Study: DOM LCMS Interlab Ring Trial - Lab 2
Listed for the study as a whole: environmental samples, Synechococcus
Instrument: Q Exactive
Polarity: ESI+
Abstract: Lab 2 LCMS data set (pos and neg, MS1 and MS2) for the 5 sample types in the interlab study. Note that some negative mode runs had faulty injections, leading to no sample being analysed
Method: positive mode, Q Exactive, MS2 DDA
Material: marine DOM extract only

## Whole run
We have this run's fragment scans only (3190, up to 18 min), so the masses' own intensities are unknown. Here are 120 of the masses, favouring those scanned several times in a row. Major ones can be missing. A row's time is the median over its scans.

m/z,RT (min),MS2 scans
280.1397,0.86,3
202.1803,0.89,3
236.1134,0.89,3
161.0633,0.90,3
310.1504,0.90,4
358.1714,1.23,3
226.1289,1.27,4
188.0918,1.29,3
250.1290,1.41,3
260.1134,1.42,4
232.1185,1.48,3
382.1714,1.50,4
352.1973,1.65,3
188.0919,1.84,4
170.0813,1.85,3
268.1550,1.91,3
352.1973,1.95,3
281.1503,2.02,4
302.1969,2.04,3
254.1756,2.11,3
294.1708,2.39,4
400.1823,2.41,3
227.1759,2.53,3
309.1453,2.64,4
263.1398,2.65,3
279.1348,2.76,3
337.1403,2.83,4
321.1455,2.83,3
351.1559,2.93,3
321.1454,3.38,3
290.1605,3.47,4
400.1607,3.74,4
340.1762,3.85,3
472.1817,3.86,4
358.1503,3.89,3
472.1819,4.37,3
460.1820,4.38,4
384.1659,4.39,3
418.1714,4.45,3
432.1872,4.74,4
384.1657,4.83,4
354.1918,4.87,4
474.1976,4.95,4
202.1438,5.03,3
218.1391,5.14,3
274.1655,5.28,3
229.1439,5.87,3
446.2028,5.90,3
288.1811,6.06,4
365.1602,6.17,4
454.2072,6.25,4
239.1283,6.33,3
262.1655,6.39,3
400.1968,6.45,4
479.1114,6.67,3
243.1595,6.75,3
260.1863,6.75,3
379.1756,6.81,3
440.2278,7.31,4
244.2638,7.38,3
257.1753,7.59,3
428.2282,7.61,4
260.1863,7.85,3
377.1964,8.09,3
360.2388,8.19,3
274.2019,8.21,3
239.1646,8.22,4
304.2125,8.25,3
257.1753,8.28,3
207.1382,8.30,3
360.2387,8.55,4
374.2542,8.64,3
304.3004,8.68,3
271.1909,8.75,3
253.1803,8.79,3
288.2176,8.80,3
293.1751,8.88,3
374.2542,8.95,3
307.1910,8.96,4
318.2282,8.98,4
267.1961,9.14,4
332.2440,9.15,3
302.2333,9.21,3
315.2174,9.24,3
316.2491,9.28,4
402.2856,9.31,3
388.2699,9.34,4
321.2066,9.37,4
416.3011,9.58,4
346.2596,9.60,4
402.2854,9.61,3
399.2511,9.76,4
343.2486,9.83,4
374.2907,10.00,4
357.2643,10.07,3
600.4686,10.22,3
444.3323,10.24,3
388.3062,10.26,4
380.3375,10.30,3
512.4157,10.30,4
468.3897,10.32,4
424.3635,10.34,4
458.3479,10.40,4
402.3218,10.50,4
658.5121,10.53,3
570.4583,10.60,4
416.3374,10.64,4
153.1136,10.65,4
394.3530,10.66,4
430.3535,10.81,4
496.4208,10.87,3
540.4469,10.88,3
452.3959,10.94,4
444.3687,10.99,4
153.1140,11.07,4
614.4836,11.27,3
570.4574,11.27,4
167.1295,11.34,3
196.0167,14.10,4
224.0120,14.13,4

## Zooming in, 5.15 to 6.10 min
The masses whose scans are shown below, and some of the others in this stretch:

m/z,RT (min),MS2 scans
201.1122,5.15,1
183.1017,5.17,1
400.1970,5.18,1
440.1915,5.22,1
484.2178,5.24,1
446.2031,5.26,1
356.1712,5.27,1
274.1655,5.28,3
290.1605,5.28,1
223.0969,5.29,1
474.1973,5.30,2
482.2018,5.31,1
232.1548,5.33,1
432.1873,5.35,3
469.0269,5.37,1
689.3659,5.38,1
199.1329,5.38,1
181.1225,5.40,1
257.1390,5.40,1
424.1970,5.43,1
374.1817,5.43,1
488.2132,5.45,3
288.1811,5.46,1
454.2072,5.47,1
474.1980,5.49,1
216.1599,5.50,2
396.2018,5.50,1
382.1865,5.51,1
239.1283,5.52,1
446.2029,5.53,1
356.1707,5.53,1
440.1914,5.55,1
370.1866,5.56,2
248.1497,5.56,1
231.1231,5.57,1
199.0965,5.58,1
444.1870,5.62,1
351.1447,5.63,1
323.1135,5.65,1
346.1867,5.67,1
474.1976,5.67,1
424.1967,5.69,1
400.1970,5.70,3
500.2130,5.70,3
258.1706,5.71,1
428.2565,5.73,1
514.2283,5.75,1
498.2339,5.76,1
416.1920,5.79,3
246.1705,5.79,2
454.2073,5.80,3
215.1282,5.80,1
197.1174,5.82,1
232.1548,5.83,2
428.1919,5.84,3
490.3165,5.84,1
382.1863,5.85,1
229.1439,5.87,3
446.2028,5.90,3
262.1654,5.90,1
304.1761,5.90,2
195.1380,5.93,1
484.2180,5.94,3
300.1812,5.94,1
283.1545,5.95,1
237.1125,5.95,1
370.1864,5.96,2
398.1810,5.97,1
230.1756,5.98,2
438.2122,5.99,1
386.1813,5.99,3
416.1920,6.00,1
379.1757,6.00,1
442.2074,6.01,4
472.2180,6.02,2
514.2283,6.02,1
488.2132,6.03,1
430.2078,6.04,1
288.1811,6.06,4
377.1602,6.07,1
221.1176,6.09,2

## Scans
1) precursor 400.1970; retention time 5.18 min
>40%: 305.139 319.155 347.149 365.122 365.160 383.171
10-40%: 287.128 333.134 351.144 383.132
Tentative composition C19H30NO8+. This ion alone may not settle the call. (p = 0.67).
Peak formulas, by exact mass: 287.128 C17H19O4+ | 305.139 C17H21O5+ | 319.155 C18H23O5+ | 333.134 C18H21O6+ | 347.149 C19H23O6+ | 351.144 C18H23O7+ | 365.160 C19H25O7+ | 383.171 C19H27O8+

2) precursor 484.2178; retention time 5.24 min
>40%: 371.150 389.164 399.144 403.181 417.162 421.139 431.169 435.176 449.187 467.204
The ion is C23H34NO10+.

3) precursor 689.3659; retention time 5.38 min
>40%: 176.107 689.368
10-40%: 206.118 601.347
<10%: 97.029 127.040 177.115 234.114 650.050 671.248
Small ions: 127.040 C6H7O3+. Tentative formulas, best first: C36H53N2O11+, score 0.09. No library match.

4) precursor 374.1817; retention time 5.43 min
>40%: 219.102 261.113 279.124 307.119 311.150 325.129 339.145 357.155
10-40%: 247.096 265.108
Likely formula C17H24O8 ([M+NH4]+, ion C17H28NO8+). (p = 0.97).
Peak formulas, by exact mass: 247.096 C14H15O4+ | 261.113 C15H17O4+ | 265.108 C14H17O5+ | 279.124 C15H19O5+ | 307.119 C16H19O6+ | 311.150 C16H23O6+ | 325.129 C16H21O7+ | 339.145 C17H23O7+ | 357.155 C17H25O8+

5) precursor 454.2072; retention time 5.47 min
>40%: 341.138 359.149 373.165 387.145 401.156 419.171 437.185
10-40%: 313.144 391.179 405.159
Likely formula C22H28O9 ([M+NH4]+, ion C22H32NO9+). (p = 0.95).
Peak formulas, by exact mass: 313.144 C19H21O4+ | 341.138 C20H21O5+ | 359.149 C20H23O6+ | 373.165 C21H25O6+ | 387.145 C21H23O7+ | 419.171 C22H27O8+

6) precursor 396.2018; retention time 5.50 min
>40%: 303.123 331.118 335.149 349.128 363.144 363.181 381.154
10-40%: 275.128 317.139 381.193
The ion is C20H30NO7+. (p = 0.91).
Peak formulas, by exact mass: 275.128 C16H19O4+ | 303.123 C17H19O5+ | 317.139 C18H21O5+ | 335.149 C18H23O6+

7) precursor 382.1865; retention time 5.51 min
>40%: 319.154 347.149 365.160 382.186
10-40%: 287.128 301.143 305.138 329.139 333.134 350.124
The ion is C19H28NO7+. (p = 0.99).
Peak formulas, by exact mass: 287.128 C17H19O4+ | 301.143 C18H21O4+ | 305.138 C17H21O5+ | 319.154 C18H23O5+ | 329.139 C19H21O5+ | 333.134 C18H21O6+ | 347.149 C19H23O6+ | 365.160 C19H25O7+ | 382.186 C19H28NO7+ (precursor)

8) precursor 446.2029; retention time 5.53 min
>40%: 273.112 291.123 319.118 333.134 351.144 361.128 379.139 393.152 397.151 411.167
Likely formula C20H28O10 ([M+NH4]+, ion C20H32NO10+). (p = 0.96).
Peak formulas, by exact mass: 319.118 C17H19O6+ | 333.134 C18H21O6+ | 351.144 C18H23O7+ | 361.128 C19H21O7+ | 379.139 C19H23O8+ | 397.151 C19H25O9+ | 411.167 C20H27O9+

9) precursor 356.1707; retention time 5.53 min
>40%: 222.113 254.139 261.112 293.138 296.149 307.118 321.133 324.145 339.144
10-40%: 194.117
The ion is C17H26NO7+. (p = 1.00).
Peak formulas, by exact mass: 194.117 C11H16NO2+ | 222.113 C12H16NO3+ | 254.139 C13H20NO4+ | 261.112 C15H17O4+ | 293.138 C16H21O5+ | 296.149 C15H22NO5+ | 307.118 C16H19O6+ | 321.133 C17H21O6+ | 324.145 C16H22NO6+ | 339.144 C17H23O7+

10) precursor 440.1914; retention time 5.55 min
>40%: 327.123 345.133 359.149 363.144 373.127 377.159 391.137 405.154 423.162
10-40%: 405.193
The ion is C21H30NO9+. (p = 0.99).
Peak formulas, by exact mass: 327.123 C19H19O5+ | 345.133 C19H21O6+ | 359.149 C20H23O6+ | 363.144 C19H23O7+ | 373.127 C20H21O7+ | 377.159 C20H25O7+ | 405.154 C21H25O8+

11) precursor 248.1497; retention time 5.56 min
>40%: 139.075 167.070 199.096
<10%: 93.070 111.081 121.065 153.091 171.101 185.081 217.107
Likely formula C11H18O5 ([M+NH4]+, ion C11H22NO5+). (p = 0.99).
Peak formulas, by exact mass: 93.070 C7H9+ | 111.081 C7H11O+ | 121.065 C8H9O+ | 139.075 C8H11O2+ | 153.091 C9H13O2+ | 167.070 C9H11O3+ | 171.101 C9H15O3+ | 185.081 C9H13O4+ | 199.096 C10H15O4+

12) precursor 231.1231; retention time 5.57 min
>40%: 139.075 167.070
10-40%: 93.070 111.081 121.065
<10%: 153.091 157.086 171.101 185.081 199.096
Elutes with scan 11, and together they fit one molecule, C11H18O5, as [M+NH4]+ there and [M+H]+ here. That would make the ion C11H19O5+.
Peak formulas, by exact mass: 93.070 C7H9+ | 111.081 C7H11O+ | 121.065 C8H9O+ | 139.075 C8H11O2+ | 153.091 C9H13O2+ | 167.070 C9H11O3+ | 171.101 C9H15O3+ | 185.081 C9H13O4+ | 199.096 C10H15O4+
Structure candidates for C11H18O5 [M+H]+, most likely first: dimethyl 4-oxononanedioate, COC(=O)CCCCC(=O)CCC(=O)OC, p=0.18 | other, p=0.82

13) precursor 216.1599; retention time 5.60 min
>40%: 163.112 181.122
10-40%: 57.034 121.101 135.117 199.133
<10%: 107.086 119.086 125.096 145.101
Likely formula C11H18O3 ([M+NH4]+, ion C11H22NO3+). (p = 0.98).
Peak formulas, by exact mass: 57.034 C3H5O+ | 107.086 C8H11+ | 121.101 C9H13+ | 125.096 C8H13O+ | 135.117 C10H15+ | 145.101 C11H13+ | 163.112 C11H15O+ | 181.122 C11H17O2+ | 199.133 C11H19O3+
Structure candidates for C11H18O3 [M+NH4]+, most likely first: CCC(=O)CCCCC1CCC(=O)O1 (in silico), p=0.13 | 5-(6-oxoheptyl)oxolan-2-one, CC(=O)CCCCCC1CCC(=O)O1, p=0.06 | other, p=0.81

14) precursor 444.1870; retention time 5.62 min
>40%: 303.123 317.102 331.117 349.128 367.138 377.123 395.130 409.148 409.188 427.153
Likely formula C20H26O10 ([M+NH4]+, ion C20H30NO10+). (p = 0.97).
Peak formulas, by exact mass: 303.123 C17H19O5+ | 317.102 C17H17O6+ | 331.117 C18H19O6+ | 349.128 C18H21O7+ | 367.138 C18H23O8+ | 377.123 C19H21O8+ | 409.148 C20H25O9+

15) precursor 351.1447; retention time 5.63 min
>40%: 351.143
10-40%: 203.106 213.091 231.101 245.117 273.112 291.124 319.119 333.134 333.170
The ion is C18H23O7+. (p = 1.00).
Peak formulas, by exact mass: 203.106 C13H15O2+ | 213.091 C14H13O2+ | 231.101 C14H15O3+ | 245.117 C15H17O3+ | 273.112 C16H17O4+ | 291.124 C16H19O5+ | 319.119 C17H19O6+ | 333.134 C18H21O6+ | 351.143 C18H23O7+ (precursor)

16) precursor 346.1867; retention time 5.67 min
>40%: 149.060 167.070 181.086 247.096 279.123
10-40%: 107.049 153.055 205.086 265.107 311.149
Likely formula C16H24O7 ([M+NH4]+, ion C16H28NO7+). (p = 0.98).
Peak formulas, by exact mass: 107.049 C7H7O+ | 149.060 C9H9O2+ | 153.055 C8H9O3+ | 167.070 C9H11O3+ | 181.086 C10H13O3+ | 247.096 C14H15O4+ | 265.107 C14H17O5+ | 279.123 C15H19O5+ | 311.149 C16H23O6+

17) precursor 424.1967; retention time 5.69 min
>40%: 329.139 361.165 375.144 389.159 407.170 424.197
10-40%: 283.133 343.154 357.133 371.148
Likely formula C21H26O8 ([M+NH4]+, ion C21H30NO8+). (p = 0.93).
Peak formulas, by exact mass: 283.133 C18H19O3+ | 329.139 C19H21O5+ | 343.154 C20H23O5+ | 357.133 C20H21O6+ | 361.165 C20H25O6+ | 371.148 C21H23O6+ | 375.144 C20H23O7+ | 389.159 C21H25O7+ | 407.170 C21H27O8+ | 424.197 C21H30NO8+ (precursor)

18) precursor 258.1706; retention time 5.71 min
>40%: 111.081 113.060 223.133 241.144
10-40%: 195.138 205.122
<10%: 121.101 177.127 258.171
The ion is C13H24NO4+. (p = 1.00).
Peak formulas, by exact mass: 111.081 C7H11O+ | 113.060 C6H9O2+ | 121.101 C9H13+ | 177.127 C12H17O+ | 195.138 C12H19O2+ | 205.122 C13H17O2+ | 223.133 C13H19O3+ | 241.144 C13H21O4+ | 258.171 C13H24NO4+ (precursor)

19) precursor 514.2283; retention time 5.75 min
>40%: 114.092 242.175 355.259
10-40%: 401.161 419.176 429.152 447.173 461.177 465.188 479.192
The ion is C24H36NO11+. (p = 0.99).
Peak formulas, by exact mass: 242.175 C13H24NO3+ | 401.161 C22H25O7+ | 447.173 C19H29NO11+• | 479.192 C24H31O10+

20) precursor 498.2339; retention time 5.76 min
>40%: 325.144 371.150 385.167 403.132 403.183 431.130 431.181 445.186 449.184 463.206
Tentative composition C24H36NO10+.

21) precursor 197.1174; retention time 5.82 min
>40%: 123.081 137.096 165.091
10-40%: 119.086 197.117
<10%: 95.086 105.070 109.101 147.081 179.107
The ion is C11H17O3+. (p = 1.00).
Peak formulas, by exact mass: 119.086 C9H11+ | 137.096 C9H13O+ | 147.081 C10H11O+ | 165.091 C10H13O2+ | 179.107 C11H15O2+ | 197.117 C11H17O3+ (precursor)

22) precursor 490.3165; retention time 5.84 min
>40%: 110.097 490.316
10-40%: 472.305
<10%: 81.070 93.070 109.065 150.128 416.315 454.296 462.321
The ion is C28H44NO6+. (p = 1.00).
Peak formulas, by exact mass: 93.070 C7H9+ | 110.097 C7H12N+ | 416.315 C26H42NO3+ | 472.305 C28H42NO5+ | 490.316 C28H44NO6+ (precursor)

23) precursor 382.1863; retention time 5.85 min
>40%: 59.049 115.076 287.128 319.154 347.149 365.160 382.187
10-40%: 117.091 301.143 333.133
The ion is C19H28NO7+. (p = 1.00).
Peak formulas, by exact mass: 59.049 C3H7O+ | 115.076 C6H11O2+ | 117.091 C6H13O2+ | 287.128 C17H19O4+ | 301.143 C18H21O4+ | 319.154 C18H23O5+ | 333.133 C18H21O6+ | 347.149 C19H23O6+ | 365.160 C19H25O7+ | 382.187 C19H28NO7+ (precursor)

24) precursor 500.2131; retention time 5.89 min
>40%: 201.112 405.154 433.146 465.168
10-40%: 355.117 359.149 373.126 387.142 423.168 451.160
The ion is C23H34NO11+. (p = 0.90).
Peak formulas, by exact mass: 201.112 C10H17O4+ | 355.117 C20H19O6+ | 359.149 C20H23O6+ | 405.154 C21H25O8+ | 451.160 C22H27O10+

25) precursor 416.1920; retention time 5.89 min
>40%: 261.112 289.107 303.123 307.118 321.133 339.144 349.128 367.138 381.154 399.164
Likely formula C19H26O9 ([M+NH4]+, ion C19H30NO9+). (p = 0.98).
Peak formulas, by exact mass: 289.107 C16H17O5+ | 303.123 C17H19O5+ | 307.118 C16H19O6+ | 321.133 C17H21O6+ | 339.144 C17H23O7+ | 349.128 C18H21O7+ | 367.138 C18H23O8+ | 381.154 C19H25O8+ | 399.164 C19H27O9+

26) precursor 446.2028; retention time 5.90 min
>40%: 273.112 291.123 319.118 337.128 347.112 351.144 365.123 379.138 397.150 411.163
Likely formula C20H28O10 ([M+NH4]+, ion C20H32NO10+). (p = 0.95).
Peak formulas, by exact mass: 319.118 C17H19O6+ | 337.128 C17H21O7+ | 347.112 C18H19O7+ | 351.144 C18H23O7+ | 365.123 C18H21O8+ | 379.138 C19H23O8+ | 397.150 C19H25O9+ | 411.163 C20H27O9+

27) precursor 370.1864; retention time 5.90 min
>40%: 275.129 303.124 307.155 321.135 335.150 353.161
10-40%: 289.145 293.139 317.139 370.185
Likely formula C18H24O7 ([M+NH4]+, ion C18H28NO7+). (p = 0.98).
Peak formulas, by exact mass: 275.129 C16H19O4+ | 289.145 C17H21O4+ | 293.139 C16H21O5+ | 303.124 C17H19O5+ | 307.155 C17H23O5+ | 317.139 C18H21O5+ | 321.135 C17H21O6+ | 335.150 C18H23O6+ | 353.161 C18H25O7+ | 370.185 C18H28NO7+ (precursor)

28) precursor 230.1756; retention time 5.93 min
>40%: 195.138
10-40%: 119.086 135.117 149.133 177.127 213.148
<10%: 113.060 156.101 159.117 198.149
Likely formula C12H20O3 ([M+NH4]+, ion C12H24NO3+). (p = 0.93).
Peak formulas, by exact mass: 113.060 C6H9O2+ | 119.086 C9H11+ | 135.117 C10H15+ | 149.133 C11H17+ | 156.101 C8H14NO2+ | 159.117 C12H15+ | 177.127 C12H17O+ | 195.138 C12H19O2+ | 198.149 C11H20NO2+ | 213.148 C12H21O3+

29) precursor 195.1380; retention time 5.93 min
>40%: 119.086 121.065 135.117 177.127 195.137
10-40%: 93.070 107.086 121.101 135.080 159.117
Comes out with scan 28, and together they fit one molecule, C12H20O3, as [M+NH4]+ there and [M+H-H2O]+ here. That would make the ion C12H19O2+.
Peak formulas, by exact mass: 93.070 C7H9+ | 107.086 C8H11+ | 119.086 C9H11+ | 121.065 C8H9O+ | 121.101 C9H13+ | 135.080 C9H11O+ | 135.117 C10H15+ | 159.117 C12H15+ | 177.127 C12H17O+ | 195.137 C12H19O2+ (precursor)

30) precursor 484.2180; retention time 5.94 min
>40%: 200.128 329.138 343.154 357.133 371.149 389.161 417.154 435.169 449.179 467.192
The ion is C23H34NO10+. (p = 1.00).
Peak formulas, by exact mass: 200.128 C10H18NO3+ | 343.154 C20H23O5+ | 357.133 C20H21O6+ | 371.149 C21H23O6+ | 389.161 C21H25O7+ | 417.154 C22H25O8+ | 449.179 C23H29O9+ | 467.192 C23H31O10+

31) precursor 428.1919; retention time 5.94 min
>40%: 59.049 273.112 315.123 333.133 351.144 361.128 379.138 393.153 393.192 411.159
Likely formula C20H26O9 ([M+NH4]+, ion C20H30NO9+). (p = 0.97).
Peak formulas, by exact mass: 59.049 C3H7O+ | 315.123 C18H19O5+ | 333.133 C18H21O6+ | 351.144 C18H23O7+ | 361.128 C19H21O7+ | 379.138 C19H23O8+ | 393.153 C20H25O8+

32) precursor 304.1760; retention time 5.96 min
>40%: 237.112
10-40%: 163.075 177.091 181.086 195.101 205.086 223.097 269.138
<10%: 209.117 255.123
Likely formula C14H22O6 ([M+NH4]+, ion C14H26NO6+). (p = 0.99).
Peak formulas, by exact mass: 163.075 C10H11O2+ | 177.091 C11H13O2+ | 195.101 C11H15O3+ | 205.086 C12H13O3+ | 209.117 C12H17O3+ | 223.097 C12H15O4+ | 237.112 C13H17O4+ | 255.123 C13H19O5+ | 269.138 C14H21O5+

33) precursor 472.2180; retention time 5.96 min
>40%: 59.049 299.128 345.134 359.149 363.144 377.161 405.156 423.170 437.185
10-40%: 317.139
The ion is C22H34NO10+. (p = 0.99).
Peak formulas, by exact mass: 59.049 C3H7O+ | 345.134 C19H21O6+ | 359.149 C20H23O6+ | 363.144 C19H23O7+ | 377.161 C20H25O7+ | 405.156 C21H25O8+

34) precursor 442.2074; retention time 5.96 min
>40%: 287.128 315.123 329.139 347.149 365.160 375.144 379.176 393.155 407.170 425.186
Likely formula C21H28O9 ([M+NH4]+, ion C21H32NO9+). (p = 0.96).
Peak formulas, by exact mass: 315.123 C18H19O5+ | 329.139 C19H21O5+ | 347.149 C19H23O6+ | 365.160 C19H25O7+ | 375.144 C20H23O7+ | 379.176 C20H27O7+ | 393.155 C20H25O8+ | 407.170 C21H27O8+

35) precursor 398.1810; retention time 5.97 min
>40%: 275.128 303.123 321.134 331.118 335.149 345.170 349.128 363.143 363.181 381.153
Likely formula C19H24O8 ([M+NH4]+, ion C19H28NO8+). (p = 0.98).
Peak formulas, by exact mass: 275.128 C16H19O4+ | 303.123 C17H19O5+ | 321.134 C17H21O6+ | 331.118 C18H19O6+ | 335.149 C18H23O6+ | 349.128 C18H21O7+ | 363.143 C19H23O7+ | 381.153 C19H25O8+

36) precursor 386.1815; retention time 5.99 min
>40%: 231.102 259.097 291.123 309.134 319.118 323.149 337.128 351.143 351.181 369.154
Likely formula C18H24O8 ([M+NH4]+, ion C18H28NO8+). (p = 0.96).
Peak formulas, by exact mass: 259.097 C15H15O4+ | 291.123 C16H19O5+ | 309.134 C16H21O6+ | 319.118 C17H19O6+ | 323.149 C17H23O6+ | 337.128 C17H21O7+ | 351.143 C18H23O7+ | 369.154 C18H25O8+

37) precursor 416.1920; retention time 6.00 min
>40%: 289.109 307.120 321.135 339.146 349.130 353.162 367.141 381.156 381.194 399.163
The ion is C19H30NO9+. (p = 1.00).
Peak formulas, by exact mass: 289.109 C16H17O5+ | 349.130 C18H21O7+ | 367.141 C18H23O8+ | 381.156 C19H25O8+

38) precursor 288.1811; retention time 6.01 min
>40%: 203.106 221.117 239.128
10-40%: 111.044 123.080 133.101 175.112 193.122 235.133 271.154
The ion is C14H26NO5+. (p = 1.00).
Peak formulas, by exact mass: 111.044 C6H7O2+ | 133.101 C10H13+ | 175.112 C12H15O+ | 193.122 C12H17O2+ | 203.106 C13H15O2+ | 221.117 C13H17O3+ | 235.133 C14H19O3+ | 239.128 C13H19O4+ | 271.154 C14H23O5+

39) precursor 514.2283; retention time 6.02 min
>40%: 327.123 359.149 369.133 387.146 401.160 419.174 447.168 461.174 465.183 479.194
Likely formula C24H32O11 ([M+NH4]+, ion C24H36NO11+). (p = 0.93).
Peak formulas, by exact mass: 369.133 C21H21O6+ | 387.146 C21H23O7+ | 401.160 C22H25O7+ | 447.168 C23H27O9+ | 479.194 C24H31O10+

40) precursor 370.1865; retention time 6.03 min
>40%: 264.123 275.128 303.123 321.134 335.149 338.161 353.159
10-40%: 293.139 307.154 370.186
The ion is C18H28NO7+. (p = 0.99).
Peak formulas, by exact mass: 264.123 C14H18NO4+ | 275.128 C16H19O4+ | 293.139 C16H21O5+ | 303.123 C17H19O5+ | 307.154 C17H23O5+ | 321.134 C17H21O6+ | 335.149 C18H23O6+ | 338.161 C17H24NO6+ | 353.159 C18H25O7+ | 370.186 C18H28NO7+ (precursor)

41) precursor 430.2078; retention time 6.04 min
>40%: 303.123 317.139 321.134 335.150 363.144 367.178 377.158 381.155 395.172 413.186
Likely formula C20H28O9 ([M+NH4]+, ion C20H32NO9+). (p = 0.98).
Peak formulas, by exact mass: 303.123 C17H19O5+ | 317.139 C18H21O5+ | 321.134 C17H21O6+ | 335.150 C18H23O6+ | 363.144 C19H23O7+ | 377.158 C20H25O7+ | 381.155 C19H25O8+ | 395.172 C20H27O8+

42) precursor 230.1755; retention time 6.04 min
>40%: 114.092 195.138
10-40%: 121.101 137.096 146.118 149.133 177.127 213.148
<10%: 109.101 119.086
The ion is C12H24NO3+. (p = 1.00).
Peak formulas, by exact mass: 109.101 C8H13+ | 119.086 C9H11+ | 121.101 C9H13+ | 137.096 C9H13O+ | 149.133 C11H17+ | 177.127 C12H17O+ | 195.138 C12H19O2+ | 213.148 C12H21O3+

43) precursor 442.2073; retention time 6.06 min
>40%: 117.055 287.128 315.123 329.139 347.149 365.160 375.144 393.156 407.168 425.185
Likely formula C21H28O9 ([M+NH4]+, ion C21H32NO9+). (p = 0.96).
Peak formulas, by exact mass: 117.055 C5H9O3+ | 315.123 C18H19O5+ | 329.139 C19H21O5+ | 347.149 C19H23O6+ | 365.160 C19H25O7+ | 375.144 C20H23O7+ | 393.156 C20H25O8+ | 407.168 C21H27O8+

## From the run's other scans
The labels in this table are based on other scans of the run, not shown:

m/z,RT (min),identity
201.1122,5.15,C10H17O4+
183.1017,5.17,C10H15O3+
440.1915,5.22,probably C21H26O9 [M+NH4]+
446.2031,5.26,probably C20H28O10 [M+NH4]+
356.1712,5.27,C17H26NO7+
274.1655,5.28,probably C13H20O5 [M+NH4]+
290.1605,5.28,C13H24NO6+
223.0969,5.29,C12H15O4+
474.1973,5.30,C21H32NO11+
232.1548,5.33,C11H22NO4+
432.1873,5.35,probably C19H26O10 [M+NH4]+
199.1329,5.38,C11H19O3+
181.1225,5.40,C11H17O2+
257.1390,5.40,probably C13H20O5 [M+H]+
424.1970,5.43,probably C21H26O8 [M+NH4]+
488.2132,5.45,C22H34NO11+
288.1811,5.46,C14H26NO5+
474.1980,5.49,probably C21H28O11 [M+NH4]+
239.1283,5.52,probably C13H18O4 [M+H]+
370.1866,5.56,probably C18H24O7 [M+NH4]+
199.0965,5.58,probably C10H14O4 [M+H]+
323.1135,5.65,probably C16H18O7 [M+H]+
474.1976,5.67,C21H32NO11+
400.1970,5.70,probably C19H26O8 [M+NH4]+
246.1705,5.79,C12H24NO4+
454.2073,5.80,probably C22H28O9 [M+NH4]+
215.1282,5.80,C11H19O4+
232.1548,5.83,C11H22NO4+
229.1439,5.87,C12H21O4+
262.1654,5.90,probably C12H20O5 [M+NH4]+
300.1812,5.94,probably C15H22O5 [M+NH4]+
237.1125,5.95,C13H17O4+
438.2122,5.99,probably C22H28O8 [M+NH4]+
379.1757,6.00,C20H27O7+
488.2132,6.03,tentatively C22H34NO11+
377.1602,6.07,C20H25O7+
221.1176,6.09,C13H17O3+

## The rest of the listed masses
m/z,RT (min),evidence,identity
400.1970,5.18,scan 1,tentatively C19H30NO8+
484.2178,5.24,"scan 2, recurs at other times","probably C23H34NO10+ (perhaps background, or a peak's tail)"
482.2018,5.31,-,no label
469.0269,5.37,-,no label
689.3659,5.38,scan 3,no label
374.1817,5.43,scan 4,probably C17H24O8 [M+NH4]+
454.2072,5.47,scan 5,probably C22H28O9 [M+NH4]+
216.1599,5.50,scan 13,probably C11H18O3 [M+NH4]+
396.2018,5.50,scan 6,C20H30NO7+
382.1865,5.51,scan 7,C19H28NO7+
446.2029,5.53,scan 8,probably C20H28O10 [M+NH4]+
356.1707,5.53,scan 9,C17H26NO7+
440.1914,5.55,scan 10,C21H30NO9+
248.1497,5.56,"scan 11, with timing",probably [M+NH4]+ of the molecule that gives 231.1231 (C11H18O5)
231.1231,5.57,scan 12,probably C11H18O5 [M+H]+
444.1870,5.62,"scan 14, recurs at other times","probably C20H26O10 [M+NH4]+ (perhaps background, or a peak's tail)"
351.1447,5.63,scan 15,C18H23O7+
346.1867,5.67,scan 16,probably C16H24O7 [M+NH4]+
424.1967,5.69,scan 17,probably C21H26O8 [M+NH4]+
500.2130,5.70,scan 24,C23H34NO11+
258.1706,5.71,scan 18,C13H24NO4+
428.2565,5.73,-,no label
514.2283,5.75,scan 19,C24H36NO11+
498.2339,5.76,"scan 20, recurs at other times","tentatively C24H36NO10+ (perhaps background, or a peak's tail)"
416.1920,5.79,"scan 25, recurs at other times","probably C19H26O9 [M+NH4]+ (perhaps background, or a peak's tail)"
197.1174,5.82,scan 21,C11H17O3+
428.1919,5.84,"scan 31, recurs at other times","probably C20H26O9 [M+NH4]+ (perhaps background, or a peak's tail)"
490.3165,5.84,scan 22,C28H44NO6+
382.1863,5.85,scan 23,C19H28NO7+
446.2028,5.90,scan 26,probably C20H28O10 [M+NH4]+
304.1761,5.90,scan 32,probably C14H22O6 [M+NH4]+
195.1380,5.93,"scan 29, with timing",probably [M+H-H2O]+ of the molecule that gives 230.1756 (C12H20O3)
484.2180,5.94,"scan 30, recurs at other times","C23H34NO10+ (perhaps background, or a peak's tail)"
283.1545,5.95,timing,probably [M+H]+ of the molecule that gives 300.1812 (C15H22O5)
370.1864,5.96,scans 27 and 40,probably C18H24O7 [M+NH4]+
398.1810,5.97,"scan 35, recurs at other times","probably C19H24O8 [M+NH4]+ (perhaps background, or a peak's tail)"
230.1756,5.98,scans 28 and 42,probably C12H20O3 [M+NH4]+
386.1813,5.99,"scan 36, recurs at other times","probably C18H24O8 [M+NH4]+ (perhaps background, or a peak's tail)"
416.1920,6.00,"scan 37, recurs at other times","C19H30NO9+ (perhaps background, or a peak's tail)"
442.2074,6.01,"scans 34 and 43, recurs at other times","probably C21H28O9 [M+NH4]+ (perhaps background, or a peak's tail)"
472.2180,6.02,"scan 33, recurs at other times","C22H34NO10+ (perhaps background, or a peak's tail)"
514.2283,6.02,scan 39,probably C24H32O11 [M+NH4]+
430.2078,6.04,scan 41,probably C20H28O9 [M+NH4]+
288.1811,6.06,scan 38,C14H26NO5+

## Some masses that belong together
- At 5.57 min, 2 masses probably come from one molecule, C11H18O5: 231.1231 [M+H]+ and 248.1497 [M+NH4]+.
- At 5.94 min, 2 masses probably come from one molecule, C15H22O5: 300.1812 [M+NH4]+ and 283.1545 [M+H]+.
- At 5.98 min, 2 masses probably come from one molecule, C12H20O3: 230.1756 [M+NH4]+ and 195.1380 [M+H-H2O]+.